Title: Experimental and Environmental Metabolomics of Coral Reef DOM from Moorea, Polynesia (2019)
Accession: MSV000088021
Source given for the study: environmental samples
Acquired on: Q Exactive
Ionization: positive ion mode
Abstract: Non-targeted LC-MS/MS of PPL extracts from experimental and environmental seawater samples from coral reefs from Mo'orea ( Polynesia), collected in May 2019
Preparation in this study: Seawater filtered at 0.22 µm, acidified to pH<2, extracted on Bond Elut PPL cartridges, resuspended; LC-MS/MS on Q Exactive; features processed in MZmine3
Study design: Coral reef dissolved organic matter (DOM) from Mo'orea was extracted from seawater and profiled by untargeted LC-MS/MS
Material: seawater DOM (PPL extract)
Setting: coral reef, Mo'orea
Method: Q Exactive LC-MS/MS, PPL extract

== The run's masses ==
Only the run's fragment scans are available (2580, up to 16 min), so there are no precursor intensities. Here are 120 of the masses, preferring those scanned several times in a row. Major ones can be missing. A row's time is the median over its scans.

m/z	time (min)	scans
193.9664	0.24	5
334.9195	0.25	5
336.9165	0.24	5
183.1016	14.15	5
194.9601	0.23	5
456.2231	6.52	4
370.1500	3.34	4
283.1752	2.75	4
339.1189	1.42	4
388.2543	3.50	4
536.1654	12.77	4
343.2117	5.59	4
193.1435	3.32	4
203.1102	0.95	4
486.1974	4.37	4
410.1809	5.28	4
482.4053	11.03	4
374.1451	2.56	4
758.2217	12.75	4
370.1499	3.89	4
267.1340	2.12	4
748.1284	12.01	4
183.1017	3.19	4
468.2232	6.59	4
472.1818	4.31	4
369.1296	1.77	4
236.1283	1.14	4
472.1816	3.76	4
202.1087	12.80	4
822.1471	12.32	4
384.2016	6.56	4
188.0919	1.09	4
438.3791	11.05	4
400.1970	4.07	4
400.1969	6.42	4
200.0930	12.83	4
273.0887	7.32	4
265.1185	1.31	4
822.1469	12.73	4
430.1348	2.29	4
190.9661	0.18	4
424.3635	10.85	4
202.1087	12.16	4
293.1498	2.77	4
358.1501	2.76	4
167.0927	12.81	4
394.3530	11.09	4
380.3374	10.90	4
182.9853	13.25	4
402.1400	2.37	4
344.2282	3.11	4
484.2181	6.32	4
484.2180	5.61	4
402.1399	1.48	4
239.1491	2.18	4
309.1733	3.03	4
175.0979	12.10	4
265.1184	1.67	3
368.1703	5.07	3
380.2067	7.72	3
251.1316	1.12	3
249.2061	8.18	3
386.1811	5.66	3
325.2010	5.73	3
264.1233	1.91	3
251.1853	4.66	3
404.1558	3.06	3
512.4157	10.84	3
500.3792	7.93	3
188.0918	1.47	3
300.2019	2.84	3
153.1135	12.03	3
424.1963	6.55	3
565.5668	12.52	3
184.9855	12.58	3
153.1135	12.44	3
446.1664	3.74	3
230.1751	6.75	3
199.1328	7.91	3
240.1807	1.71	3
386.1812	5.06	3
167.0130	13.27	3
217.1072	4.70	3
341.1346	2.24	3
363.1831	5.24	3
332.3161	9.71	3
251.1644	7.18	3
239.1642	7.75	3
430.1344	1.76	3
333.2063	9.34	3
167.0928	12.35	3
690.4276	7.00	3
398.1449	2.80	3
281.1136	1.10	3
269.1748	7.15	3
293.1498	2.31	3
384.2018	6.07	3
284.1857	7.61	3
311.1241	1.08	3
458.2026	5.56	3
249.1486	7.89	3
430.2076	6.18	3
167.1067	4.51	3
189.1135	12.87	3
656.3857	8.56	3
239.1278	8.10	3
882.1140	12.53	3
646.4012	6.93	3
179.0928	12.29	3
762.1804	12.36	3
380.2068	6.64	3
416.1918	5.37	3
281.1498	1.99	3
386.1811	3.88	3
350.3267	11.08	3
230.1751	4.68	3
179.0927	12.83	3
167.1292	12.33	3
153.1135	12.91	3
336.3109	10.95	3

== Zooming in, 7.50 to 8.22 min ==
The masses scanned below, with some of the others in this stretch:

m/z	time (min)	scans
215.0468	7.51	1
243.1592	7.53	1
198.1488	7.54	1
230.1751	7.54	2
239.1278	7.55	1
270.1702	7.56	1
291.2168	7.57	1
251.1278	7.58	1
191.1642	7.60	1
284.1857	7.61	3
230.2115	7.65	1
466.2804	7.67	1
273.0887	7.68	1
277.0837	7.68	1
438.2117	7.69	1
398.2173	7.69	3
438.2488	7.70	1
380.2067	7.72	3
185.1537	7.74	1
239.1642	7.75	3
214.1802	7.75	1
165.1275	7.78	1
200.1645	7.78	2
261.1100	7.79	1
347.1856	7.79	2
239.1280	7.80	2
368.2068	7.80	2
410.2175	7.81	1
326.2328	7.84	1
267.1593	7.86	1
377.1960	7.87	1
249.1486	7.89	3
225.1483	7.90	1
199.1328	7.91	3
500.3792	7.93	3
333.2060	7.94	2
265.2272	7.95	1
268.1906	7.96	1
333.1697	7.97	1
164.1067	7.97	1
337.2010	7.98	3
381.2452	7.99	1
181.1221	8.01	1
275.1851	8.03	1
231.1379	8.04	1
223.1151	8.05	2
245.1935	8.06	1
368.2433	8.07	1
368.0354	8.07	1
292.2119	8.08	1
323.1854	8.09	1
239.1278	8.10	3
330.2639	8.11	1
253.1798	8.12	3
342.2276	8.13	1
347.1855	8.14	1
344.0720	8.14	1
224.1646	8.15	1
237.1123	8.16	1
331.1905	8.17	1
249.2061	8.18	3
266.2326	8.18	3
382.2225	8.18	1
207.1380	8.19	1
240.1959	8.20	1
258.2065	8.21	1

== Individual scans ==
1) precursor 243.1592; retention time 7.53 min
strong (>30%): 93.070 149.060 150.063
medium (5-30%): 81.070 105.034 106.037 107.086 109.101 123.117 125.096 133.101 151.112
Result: Likely formula C13H22O4 ([M+H]+, ion C13H23O4+). Much of the strong signal is not assigned to this ion.

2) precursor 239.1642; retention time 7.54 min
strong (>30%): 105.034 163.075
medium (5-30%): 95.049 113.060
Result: Likely formula C14H22O3 ([M+H]+, ion C14H23O3+). Estimated probability 0.84.
Peak formulas, by exact mass: m/z 113.060 C6H9O2+ | m/z 105.034 C7H5O+ | m/z 95.049 C6H7O+

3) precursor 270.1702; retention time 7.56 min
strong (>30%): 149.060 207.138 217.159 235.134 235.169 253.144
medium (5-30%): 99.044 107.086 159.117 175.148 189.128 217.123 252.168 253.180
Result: Likely formula C14H20O4 ([M+NH4]+, ion C14H24NO4+). Estimated probability 0.76.
Peak formulas, by exact mass: m/z 253.144 C14H21O4+ (NH3 lost) | m/z 235.134 C14H19O3+ (H2O + NH3 lost) | m/z 217.123 C14H17O2+ (2 H2O + NH3 lost) | m/z 207.138 C13H19O2+ (CH5NO2 lost) | m/z 189.128 C13H17O+ | m/z 175.148 C13H19+ (CH5NO4 lost) | m/z 159.117 C12H15+ | m/z 107.086 C8H11+ | m/z 99.044 C5H7O2+

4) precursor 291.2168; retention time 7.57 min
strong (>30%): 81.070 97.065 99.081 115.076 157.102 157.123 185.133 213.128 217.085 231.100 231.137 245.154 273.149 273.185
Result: Ion formula probably C15H31O5+. This scan alone may not settle the call. Estimated probability 0.74.
Peak formulas, by exact mass: m/z 157.123 C9H17O2+ | m/z 157.102 C12H13+ | m/z 115.076 C6H11O2+ | m/z 99.081 C6H11O+ | m/z 97.065 C6H9O+ | m/z 81.070 C6H9+

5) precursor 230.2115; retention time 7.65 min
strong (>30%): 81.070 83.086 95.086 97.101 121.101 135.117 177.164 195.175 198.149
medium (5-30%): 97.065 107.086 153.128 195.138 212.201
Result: Composition C13H28NO2+; not identified further. Estimated probability 1.00.
Peak formulas, by exact mass: m/z 212.201 C13H26NO+ (H2O lost) | m/z 195.175 C13H23O+ (H2O + NH3 lost) | m/z 177.164 C13H21+ (2 H2O + NH3 lost) | m/z 153.128 C10H17O+ | m/z 135.117 C10H15+ | m/z 121.101 C9H13+ | m/z 107.086 C8H11+ | m/z 97.101 C7H13+ | m/z 97.065 C6H9O+ | m/z 95.086 C7H11+ | m/z 83.086 C6H11+ | m/z 81.070 C6H9+

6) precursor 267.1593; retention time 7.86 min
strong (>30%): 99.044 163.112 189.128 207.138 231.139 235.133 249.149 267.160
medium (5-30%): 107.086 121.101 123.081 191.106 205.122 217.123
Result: Composition C15H23O4+; not identified further. Estimated probability 1.00.
Peak formulas, by exact mass: m/z 267.160 C15H23O4+ precursor | m/z 249.149 C15H21O3+ (H2O lost) | m/z 235.133 C14H19O3+ (CH4O lost) | m/z 231.139 C15H19O2+ (2 H2O lost) | m/z 217.123 C14H17O2+ | m/z 207.138 C13H19O2+ (C2H4O2 lost) | m/z 205.122 C13H17O2+ (C2H6O2 lost) | m/z 191.106 C12H15O2+ (C3H8O2 lost) | m/z 189.128 C13H17O+ (C2H6O3 lost) | m/z 163.112 C11H15O+ | m/z 123.081 C8H11O+ | m/z 121.101 C9H13+ | m/z 107.086 C8H11+ | m/z 99.044 C5H7O2+

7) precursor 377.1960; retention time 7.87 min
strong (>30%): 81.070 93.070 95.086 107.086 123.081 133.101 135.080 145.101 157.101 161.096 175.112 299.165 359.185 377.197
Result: Composition C21H29O6+; not identified further. Estimated probability 1.00.
Peak formulas, by exact mass: m/z 377.197 C21H29O6+ precursor | m/z 359.185 C21H27O5+ (H2O lost) | m/z 299.165 C19H23O3+ (C2H6O3 lost) | m/z 175.112 C12H15O+ | m/z 161.096 C11H13O+ | m/z 157.101 C12H13+ | m/z 145.101 C11H13+ | m/z 135.080 C9H11O+ | m/z 133.101 C10H13+ | m/z 123.081 C8H11O+ | m/z 107.086 C8H11+ | m/z 95.086 C7H11+ | m/z 93.070 C7H9+ | m/z 81.070 C6H9+

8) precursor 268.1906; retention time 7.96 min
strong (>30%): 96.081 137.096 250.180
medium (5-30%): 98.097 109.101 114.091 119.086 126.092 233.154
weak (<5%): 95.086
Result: Composition C15H26NO3+; not identified further. Estimated probability 1.00.
Peak formulas, by exact mass: m/z 250.180 C15H24NO2+ (H2O lost) | m/z 233.154 C15H21O2+ (H2O + NH3 lost) | m/z 137.096 C9H13O+ | m/z 126.092 C7H12NO+ | m/z 119.086 C9H11+ | m/z 114.091 C6H12NO+ | m/z 109.101 C8H13+ | m/z 98.097 C6H12N+ | m/z 96.081 C6H10N+ | m/z 95.086 C7H11+
Chance of each structure for C15H25NO3 [M+H]+: 0.25 2-[1-[(2-oxoazepan-1-yl)methyl]cyclohexyl]acetic acid, O=C(O)CC1(CN2CCCCCC2=O)CCCCC1 | 0.75 other

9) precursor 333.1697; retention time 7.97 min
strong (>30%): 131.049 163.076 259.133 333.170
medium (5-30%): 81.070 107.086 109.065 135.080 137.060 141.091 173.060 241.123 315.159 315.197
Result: Composition C19H25O5+; not identified further. Estimated probability 0.99.
Peak formulas, by exact mass: m/z 333.170 C19H25O5+ precursor | m/z 315.159 C19H23O4+ (H2O lost) | m/z 259.133 C16H19O3+ (C3H6O2 lost) | m/z 241.123 C16H17O2+ (C3H8O3 lost) | m/z 173.060 C11H9O2+ | m/z 163.076 C10H11O2+ | m/z 141.091 C8H13O2+ | m/z 137.060 C8H9O2+ | m/z 135.080 C9H11O+ | m/z 131.049 C9H7O+ | m/z 109.065 C7H9O+ | m/z 107.086 C8H11+ | m/z 81.070 C6H9+

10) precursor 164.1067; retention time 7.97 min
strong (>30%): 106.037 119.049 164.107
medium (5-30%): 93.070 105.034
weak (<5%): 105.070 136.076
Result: Composition C10H14NO+; not identified further. Estimated probability 1.00. Likely class: Benzene and substituted derivatives.
Peak formulas, by exact mass: m/z 164.107 C10H14NO+ precursor | m/z 136.076 C8H10NO+ (C2H4 lost) | m/z 119.049 C8H7O+ (C2H7N lost) | m/z 105.070 C8H9+ (C2H5NO lost) | m/z 105.034 C7H5O+ (C3H9N lost) | m/z 93.070 C7H9+ (C3H5NO lost)

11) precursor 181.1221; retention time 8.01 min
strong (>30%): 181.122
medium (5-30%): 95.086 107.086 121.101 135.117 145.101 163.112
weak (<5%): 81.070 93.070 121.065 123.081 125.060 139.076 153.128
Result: Putatively Dihydroactinidiolide (C11H16O2, [M+H]+): CC1(C)CCCC2(C)OC(=O)C=C12. Compound class: Benzofurans.
Peak formulas, by exact mass: m/z 181.122 C11H17O2+ precursor | m/z 163.112 C11H15O+ (H2O lost) | m/z 153.128 C10H17O+ (CO lost) | m/z 145.101 C11H13+ (2 H2O lost) | m/z 139.076 C8H11O2+ (C3H6 lost) | m/z 135.117 C10H15+ (CH2O2 lost) | m/z 125.060 C7H9O2+ (C4H8 lost) | m/z 123.081 C8H11O+ (C3H6O lost) | m/z 121.101 C9H13+ (C2H4O2 lost) | m/z 121.065 C8H9O+ (C3H8O lost) | m/z 107.086 C8H11+ (C3H6O2 lost) | m/z 95.086 C7H11+ (C4H6O2 lost) | m/z 93.070 C7H9+ (C4H8O2 lost) | m/z 81.070 C6H9+

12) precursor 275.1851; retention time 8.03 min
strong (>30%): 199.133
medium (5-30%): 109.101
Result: Likely formula C14H26O5 ([M+H]+, ion C14H27O5+). Estimated probability 0.96. Likely class: Fatty Acyls.
Peak formulas, by exact mass: m/z 199.133 C11H19O3+ (C3H8O2 lost) | m/z 109.101 C8H13+

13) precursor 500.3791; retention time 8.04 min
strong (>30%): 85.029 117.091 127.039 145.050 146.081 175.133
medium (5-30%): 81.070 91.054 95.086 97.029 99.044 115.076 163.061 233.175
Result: Composition C24H54NO9+; not identified further. Estimated probability 0.96. Likely class: Organooxygen compounds.
Peak formulas, by exact mass: m/z 233.175 C12H25O4+ | m/z 175.133 C9H19O3+ | m/z 163.061 C6H11O5+ | m/z 145.050 C6H9O4+ | m/z 127.039 C6H7O3+ | m/z 117.091 C6H13O2+ | m/z 115.076 C6H11O2+ | m/z 99.044 C5H7O2+ | m/z 97.029 C5H5O2+ | m/z 95.086 C7H11+ | m/z 91.054 C7H7+ | m/z 85.029 C4H5O2+ | m/z 81.070 C6H9+

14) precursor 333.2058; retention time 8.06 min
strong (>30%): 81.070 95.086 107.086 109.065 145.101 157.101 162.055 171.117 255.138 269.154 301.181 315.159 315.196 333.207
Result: Composition C20H29O4+; not identified further. Estimated probability 0.99.
Peak formulas, by exact mass: m/z 333.207 C20H29O4+ precursor | m/z 315.196 C20H27O3+ (H2O lost) | m/z 301.181 C19H25O3+ (CH4O lost) | m/z 269.154 C18H21O2+ | m/z 255.138 C17H19O2+ | m/z 171.117 C13H15+ | m/z 157.101 C12H13+ | m/z 145.101 C11H13+ | m/z 109.065 C7H9O+ | m/z 107.086 C8H11+ | m/z 95.086 C7H11+ | m/z 81.070 C6H9+

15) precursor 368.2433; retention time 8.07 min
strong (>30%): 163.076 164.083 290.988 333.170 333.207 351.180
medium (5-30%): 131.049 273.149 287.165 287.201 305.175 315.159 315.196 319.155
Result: Likely formula C20H30O5 ([M+NH4]+, ion C20H34NO5+). Estimated probability 0.97.
Peak formulas, by exact mass: m/z 333.207 C20H29O4+ (H2O + NH3 lost) | m/z 315.196 C20H27O3+ (2 H2O + NH3 lost) | m/z 305.175 C18H25O4+ | m/z 287.201 C19H27O2+ | m/z 287.165 C18H23O3+ | m/z 273.149 C17H21O3+ | m/z 164.083 C10H12O2+• | m/z 163.076 C10H11O2+ | m/z 131.049 C9H7O+

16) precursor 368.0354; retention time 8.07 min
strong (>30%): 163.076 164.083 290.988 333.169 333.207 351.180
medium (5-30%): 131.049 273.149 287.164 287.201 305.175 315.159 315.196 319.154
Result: No confident match or formula.

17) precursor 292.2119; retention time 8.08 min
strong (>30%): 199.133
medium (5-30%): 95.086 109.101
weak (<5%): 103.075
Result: Elutes with scan 12, and together they fit one molecule, C14H26O5, as [M+H]+ there and [M+NH4]+ here. The ion is then C14H30NO5+.
Peak formulas, by exact mass: m/z 199.133 C11H19O3+ | m/z 109.101 C8H13+ | m/z 103.075 C5H11O2+ | m/z 95.086 C7H11+

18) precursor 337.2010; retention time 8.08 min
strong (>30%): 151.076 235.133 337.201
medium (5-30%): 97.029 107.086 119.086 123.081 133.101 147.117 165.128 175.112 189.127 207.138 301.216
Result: Composition C19H29O5+; not identified further. Estimated probability 1.00.
Peak formulas, by exact mass: m/z 337.201 C19H29O5+ precursor | m/z 235.133 C14H19O3+ | m/z 207.138 C13H19O2+ | m/z 189.127 C13H17O+ | m/z 175.112 C12H15O+ | m/z 165.128 C11H17O+ | m/z 151.076 C9H11O2+ | m/z 147.117 C11H15+ | m/z 133.101 C10H13+ | m/z 123.081 C8H11O+ | m/z 119.086 C9H11+ | m/z 107.086 C8H11+ | m/z 97.029 C5H5O2+

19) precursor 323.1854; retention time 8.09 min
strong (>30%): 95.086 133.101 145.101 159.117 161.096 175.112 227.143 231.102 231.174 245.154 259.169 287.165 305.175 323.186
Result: Composition C18H27O5+; not identified further. Estimated probability 1.00.
Peak formulas, by exact mass: m/z 323.186 C18H27O5+ precursor | m/z 305.175 C18H25O4+ (H2O lost) | m/z 287.165 C18H23O3+ (2 H2O lost) | m/z 259.169 C17H23O2+ (CH2O2 + H2O lost) | m/z 245.154 C16H21O2+ (C2H6O3 lost) | m/z 231.174 C16H23O+ (C2H4O4 lost) | m/z 227.143 C16H19O+ | m/z 175.112 C12H15O+ | m/z 161.096 C11H13O+ | m/z 159.117 C12H15+ | m/z 145.101 C11H13+ | m/z 133.101 C10H13+ | m/z 95.086 C7H11+

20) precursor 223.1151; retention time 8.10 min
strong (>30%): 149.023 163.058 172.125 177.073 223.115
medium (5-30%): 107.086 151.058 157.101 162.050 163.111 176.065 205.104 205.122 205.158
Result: Composition C13H19OS+; not identified further. Estimated probability 1.00. Likely class: Thiophenols.
Peak formulas, by exact mass: m/z 223.115 C13H19OS+ precursor | m/z 205.104 C13H17S+ (H2O lost) | m/z 177.073 C11H13S+ (C2H6O lost) | m/z 176.065 C11H12S+• | m/z 172.125 C13H16+• | m/z 163.111 C11H15O+ (C2H4S lost) | m/z 163.058 C10H11S+ (C3H8O lost) | m/z 157.101 C12H13+ | m/z 151.058 C9H11S+ (C4H8O lost) | m/z 107.086 C8H11+

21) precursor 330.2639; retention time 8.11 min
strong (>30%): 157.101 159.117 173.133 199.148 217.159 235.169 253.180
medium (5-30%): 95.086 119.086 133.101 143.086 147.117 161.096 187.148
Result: Likely formula C18H32O4 ([M+NH4]+, ion C18H36NO4+). Estimated probability 0.90.
Peak formulas, by exact mass: m/z 253.180 C15H25O3+ | m/z 235.169 C15H23O2+ | m/z 217.159 C15H21O+ | m/z 199.148 C15H19+ | m/z 173.133 C13H17+ | m/z 161.096 C11H13O+ | m/z 159.117 C12H15+ | m/z 157.101 C12H13+ | m/z 147.117 C11H15+ | m/z 143.086 C11H11+ | m/z 133.101 C10H13+ | m/z 119.086 C9H11+ | m/z 95.086 C7H11+

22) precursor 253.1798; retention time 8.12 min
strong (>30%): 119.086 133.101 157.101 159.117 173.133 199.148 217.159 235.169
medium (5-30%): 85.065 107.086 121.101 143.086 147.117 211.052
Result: Composition C15H25O3+; not identified further. Estimated probability 1.00.
Peak formulas, by exact mass: m/z 235.169 C15H23O2+ (H2O lost) | m/z 217.159 C15H21O+ (2 H2O lost) | m/z 199.148 C15H19+ (3 H2O lost) | m/z 173.133 C13H17+ | m/z 159.117 C12H15+ | m/z 157.101 C12H13+ | m/z 147.117 C11H15+ | m/z 133.101 C10H13+ | m/z 121.101 C9H13+ | m/z 119.086 C9H11+ | m/z 107.086 C8H11+ | m/z 85.065 C5H9O+

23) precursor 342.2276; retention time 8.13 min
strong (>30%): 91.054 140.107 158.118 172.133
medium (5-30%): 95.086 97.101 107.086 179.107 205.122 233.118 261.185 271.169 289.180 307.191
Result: Composition C18H32NO5+; not identified further. Estimated probability 1.00.
Peak formulas, by exact mass: m/z 307.191 C18H27O4+ (H2O + NH3 lost) | m/z 289.180 C18H25O3+ (2 H2O + NH3 lost) | m/z 271.169 C18H23O2+ | m/z 261.185 C17H25O2+ | m/z 179.107 C11H15O2+ | m/z 172.133 C9H18NO2+ | m/z 158.118 C8H16NO2+ | m/z 140.107 C8H14NO+ | m/z 107.086 C8H11+ | m/z 97.101 C7H13+ | m/z 95.086 C7H11+ | m/z 91.054 C7H7+

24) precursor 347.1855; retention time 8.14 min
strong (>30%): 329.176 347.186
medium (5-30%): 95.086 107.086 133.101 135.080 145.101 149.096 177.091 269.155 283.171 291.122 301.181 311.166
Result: Composition C20H27O5+; not identified further. Estimated probability 0.99.
Peak formulas, by exact mass: m/z 347.186 C20H27O5+ precursor | m/z 329.176 C20H25O4+ (H2O lost) | m/z 301.181 C19H25O3+ (CH2O2 lost) | m/z 291.122 C16H19O5+ (C4H8 lost) | m/z 269.155 C18H21O2+ (C2H6O3 lost) | m/z 177.091 C11H13O2+ | m/z 149.096 C10H13O+ | m/z 145.101 C11H13+ | m/z 135.080 C9H11O+ | m/z 133.101 C10H13+ | m/z 107.086 C8H11+ | m/z 95.086 C7H11+

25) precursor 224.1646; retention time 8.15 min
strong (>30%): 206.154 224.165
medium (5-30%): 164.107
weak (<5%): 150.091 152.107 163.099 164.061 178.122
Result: Composition C13H22NO2+; not identified further. Estimated probability 1.00.
Peak formulas, by exact mass: m/z 224.165 C13H22NO2+ precursor | m/z 206.154 C13H20NO+ (H2O lost) | m/z 178.122 C11H16NO+ (C2H6O lost) | m/z 164.107 C10H14NO+ (C3H8O lost) | m/z 152.107 C9H14NO+ (C4H8O lost) | m/z 150.091 C9H12NO+ (C4H10O lost)

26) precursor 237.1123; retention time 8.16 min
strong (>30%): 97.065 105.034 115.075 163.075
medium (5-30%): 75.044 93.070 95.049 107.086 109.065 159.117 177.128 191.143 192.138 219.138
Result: Likely formula C13H16O4 ([M+H]+, ion C13H17O4+). Estimated probability 0.92. Likely class: Benzene and substituted derivatives.
Peak formulas, by exact mass: m/z 163.075 C10H11O2+ (C3H6O2 lost) | m/z 159.117 C12H15+ (CH2O4 lost) | m/z 115.075 C6H11O2+ | m/z 109.065 C7H9O+ | m/z 107.086 C8H11+ | m/z 105.034 C7H5O+ | m/z 97.065 C6H9O+ | m/z 95.049 C6H7O+ | m/z 93.070 C7H9+ | m/z 75.044 C3H7O2+

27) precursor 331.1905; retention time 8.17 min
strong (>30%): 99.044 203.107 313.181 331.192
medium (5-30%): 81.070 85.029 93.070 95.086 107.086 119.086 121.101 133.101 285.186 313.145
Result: Composition C20H27O4+; not identified further. Estimated probability 0.99.
Peak formulas, by exact mass: m/z 331.192 C20H27O4+ precursor | m/z 285.186 C19H25O2+ (CH2O2 lost) | m/z 203.107 C13H15O2+ | m/z 133.101 C10H13+ | m/z 121.101 C9H13+ | m/z 119.086 C9H11+ | m/z 107.086 C8H11+ | m/z 99.044 C5H7O2+ | m/z 95.086 C7H11+ | m/z 93.070 C7H9+ | m/z 85.029 C4H5O2+ | m/z 81.070 C6H9+

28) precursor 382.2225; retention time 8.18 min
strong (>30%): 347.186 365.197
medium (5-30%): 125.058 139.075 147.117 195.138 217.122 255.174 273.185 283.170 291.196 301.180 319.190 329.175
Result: Likely formula C20H28O6 ([M+NH4]+, ion C20H32NO6+). Estimated probability 1.00.
Peak formulas, by exact mass: m/z 365.197 C20H29O6+ (NH3 lost) | m/z 347.186 C20H27O5+ (H2O + NH3 lost) | m/z 329.175 C20H25O4+ (2 H2O + NH3 lost) | m/z 319.190 C19H27O4+ (CH5NO2 lost) | m/z 301.180 C19H25O3+ | m/z 291.196 C18H27O3+ (C2H5NO3 lost) | m/z 283.170 C19H23O2+ | m/z 273.185 C18H25O2+ | m/z 255.174 C18H23O+ | m/z 217.122 C14H17O2+ | m/z 195.138 C12H19O2+ | m/z 147.117 C11H15+ | m/z 139.075 C8H11O2+

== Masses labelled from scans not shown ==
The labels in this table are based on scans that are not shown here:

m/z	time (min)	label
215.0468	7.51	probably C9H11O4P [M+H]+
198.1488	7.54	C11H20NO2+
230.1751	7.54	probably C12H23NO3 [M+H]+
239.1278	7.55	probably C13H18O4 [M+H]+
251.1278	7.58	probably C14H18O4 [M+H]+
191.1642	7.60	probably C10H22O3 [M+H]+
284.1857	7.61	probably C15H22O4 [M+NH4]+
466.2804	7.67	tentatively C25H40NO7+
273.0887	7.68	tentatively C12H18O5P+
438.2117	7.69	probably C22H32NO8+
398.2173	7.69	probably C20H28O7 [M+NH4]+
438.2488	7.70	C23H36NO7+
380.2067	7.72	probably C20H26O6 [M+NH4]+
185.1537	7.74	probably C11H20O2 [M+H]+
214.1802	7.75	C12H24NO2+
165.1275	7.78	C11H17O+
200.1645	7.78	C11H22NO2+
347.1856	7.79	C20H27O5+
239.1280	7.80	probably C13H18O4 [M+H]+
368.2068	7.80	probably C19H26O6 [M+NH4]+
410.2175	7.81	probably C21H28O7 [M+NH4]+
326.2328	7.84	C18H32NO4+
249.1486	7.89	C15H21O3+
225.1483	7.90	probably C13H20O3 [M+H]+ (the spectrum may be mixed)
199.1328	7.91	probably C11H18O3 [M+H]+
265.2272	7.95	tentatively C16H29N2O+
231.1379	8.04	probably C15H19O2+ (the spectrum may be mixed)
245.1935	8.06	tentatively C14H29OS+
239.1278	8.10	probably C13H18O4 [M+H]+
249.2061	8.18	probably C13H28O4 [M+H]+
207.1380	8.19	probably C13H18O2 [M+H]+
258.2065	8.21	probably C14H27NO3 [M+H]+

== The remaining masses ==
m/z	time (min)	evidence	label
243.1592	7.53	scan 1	probably C13H22O4 [M+H]+ (the spectrum may be mixed)
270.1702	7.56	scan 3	probably C14H20O4 [M+NH4]+
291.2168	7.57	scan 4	tentatively C15H31O5+
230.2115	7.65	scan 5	C13H28NO2+
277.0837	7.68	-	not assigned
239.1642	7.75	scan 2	probably C14H22O3 [M+H]+
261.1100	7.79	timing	probably [M+Na]+ of the molecule that gives 239.1280 (C13H18O4)
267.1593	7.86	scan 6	C15H23O4+
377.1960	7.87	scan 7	C21H29O6+
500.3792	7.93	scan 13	C24H54NO9+
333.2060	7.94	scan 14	C20H29O4+
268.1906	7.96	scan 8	C15H26NO3+
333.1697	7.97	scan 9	C19H25O5+
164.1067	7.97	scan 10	C10H14NO+
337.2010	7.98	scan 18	C19H29O5+
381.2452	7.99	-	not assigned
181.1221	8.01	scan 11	putatively Dihydroactinidiolide, C11H16O2 [M+H]+
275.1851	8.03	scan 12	probably C14H26O5 [M+H]+
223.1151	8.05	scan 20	C13H19OS+
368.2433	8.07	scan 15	probably C20H30O5 [M+NH4]+
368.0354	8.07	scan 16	not assigned
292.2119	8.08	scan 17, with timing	probably [M+NH4]+ of the molecule that gives 275.1851 (C14H26O5)
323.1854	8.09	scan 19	C18H27O5+
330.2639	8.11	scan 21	probably C18H32O4 [M+NH4]+
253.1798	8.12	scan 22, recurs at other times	C15H25O3+ (perhaps background, or a peak's tail)
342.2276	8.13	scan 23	C18H32NO5+
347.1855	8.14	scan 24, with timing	probably [M+H-H2O]+ of the molecule that gives 382.2225 (C20H28O6)
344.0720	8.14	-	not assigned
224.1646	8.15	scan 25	C13H22NO2+
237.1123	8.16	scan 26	probably C13H16O4 [M+H]+
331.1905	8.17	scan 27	C20H27O4+
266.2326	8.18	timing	probably [M+NH4]+ of the molecule that gives 249.2061 (C13H28O4)
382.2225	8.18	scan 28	probably C20H28O6 [M+NH4]+
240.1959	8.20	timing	probably [M+H-H2O]+ of the molecule that gives 258.2065 (C14H27NO3)

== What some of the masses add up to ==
- At 7.80 min, 2 masses probably come from one molecule, C13H18O4: 239.1280 [M+H]+ and 261.1100 [M+Na]+.
- At 8.03 min, 2 masses probably come from one molecule, C14H26O5: 275.1851 [M+H]+ and 292.2119 [M+NH4]+.
- At 8.18 min, 2 masses probably come from one molecule, C13H28O4: 249.2061 [M+H]+ and 266.2326 [M+NH4]+.
- At 8.18 min, 2 masses probably come from one molecule, C20H28O6: 382.2225 [M+NH4]+ and 347.1855 [M+H-H2O]+.
- At 8.21 min, 2 masses probably come from one molecule, C14H27NO3: 258.2065 [M+H]+ and 240.1959 [M+H-H2O]+.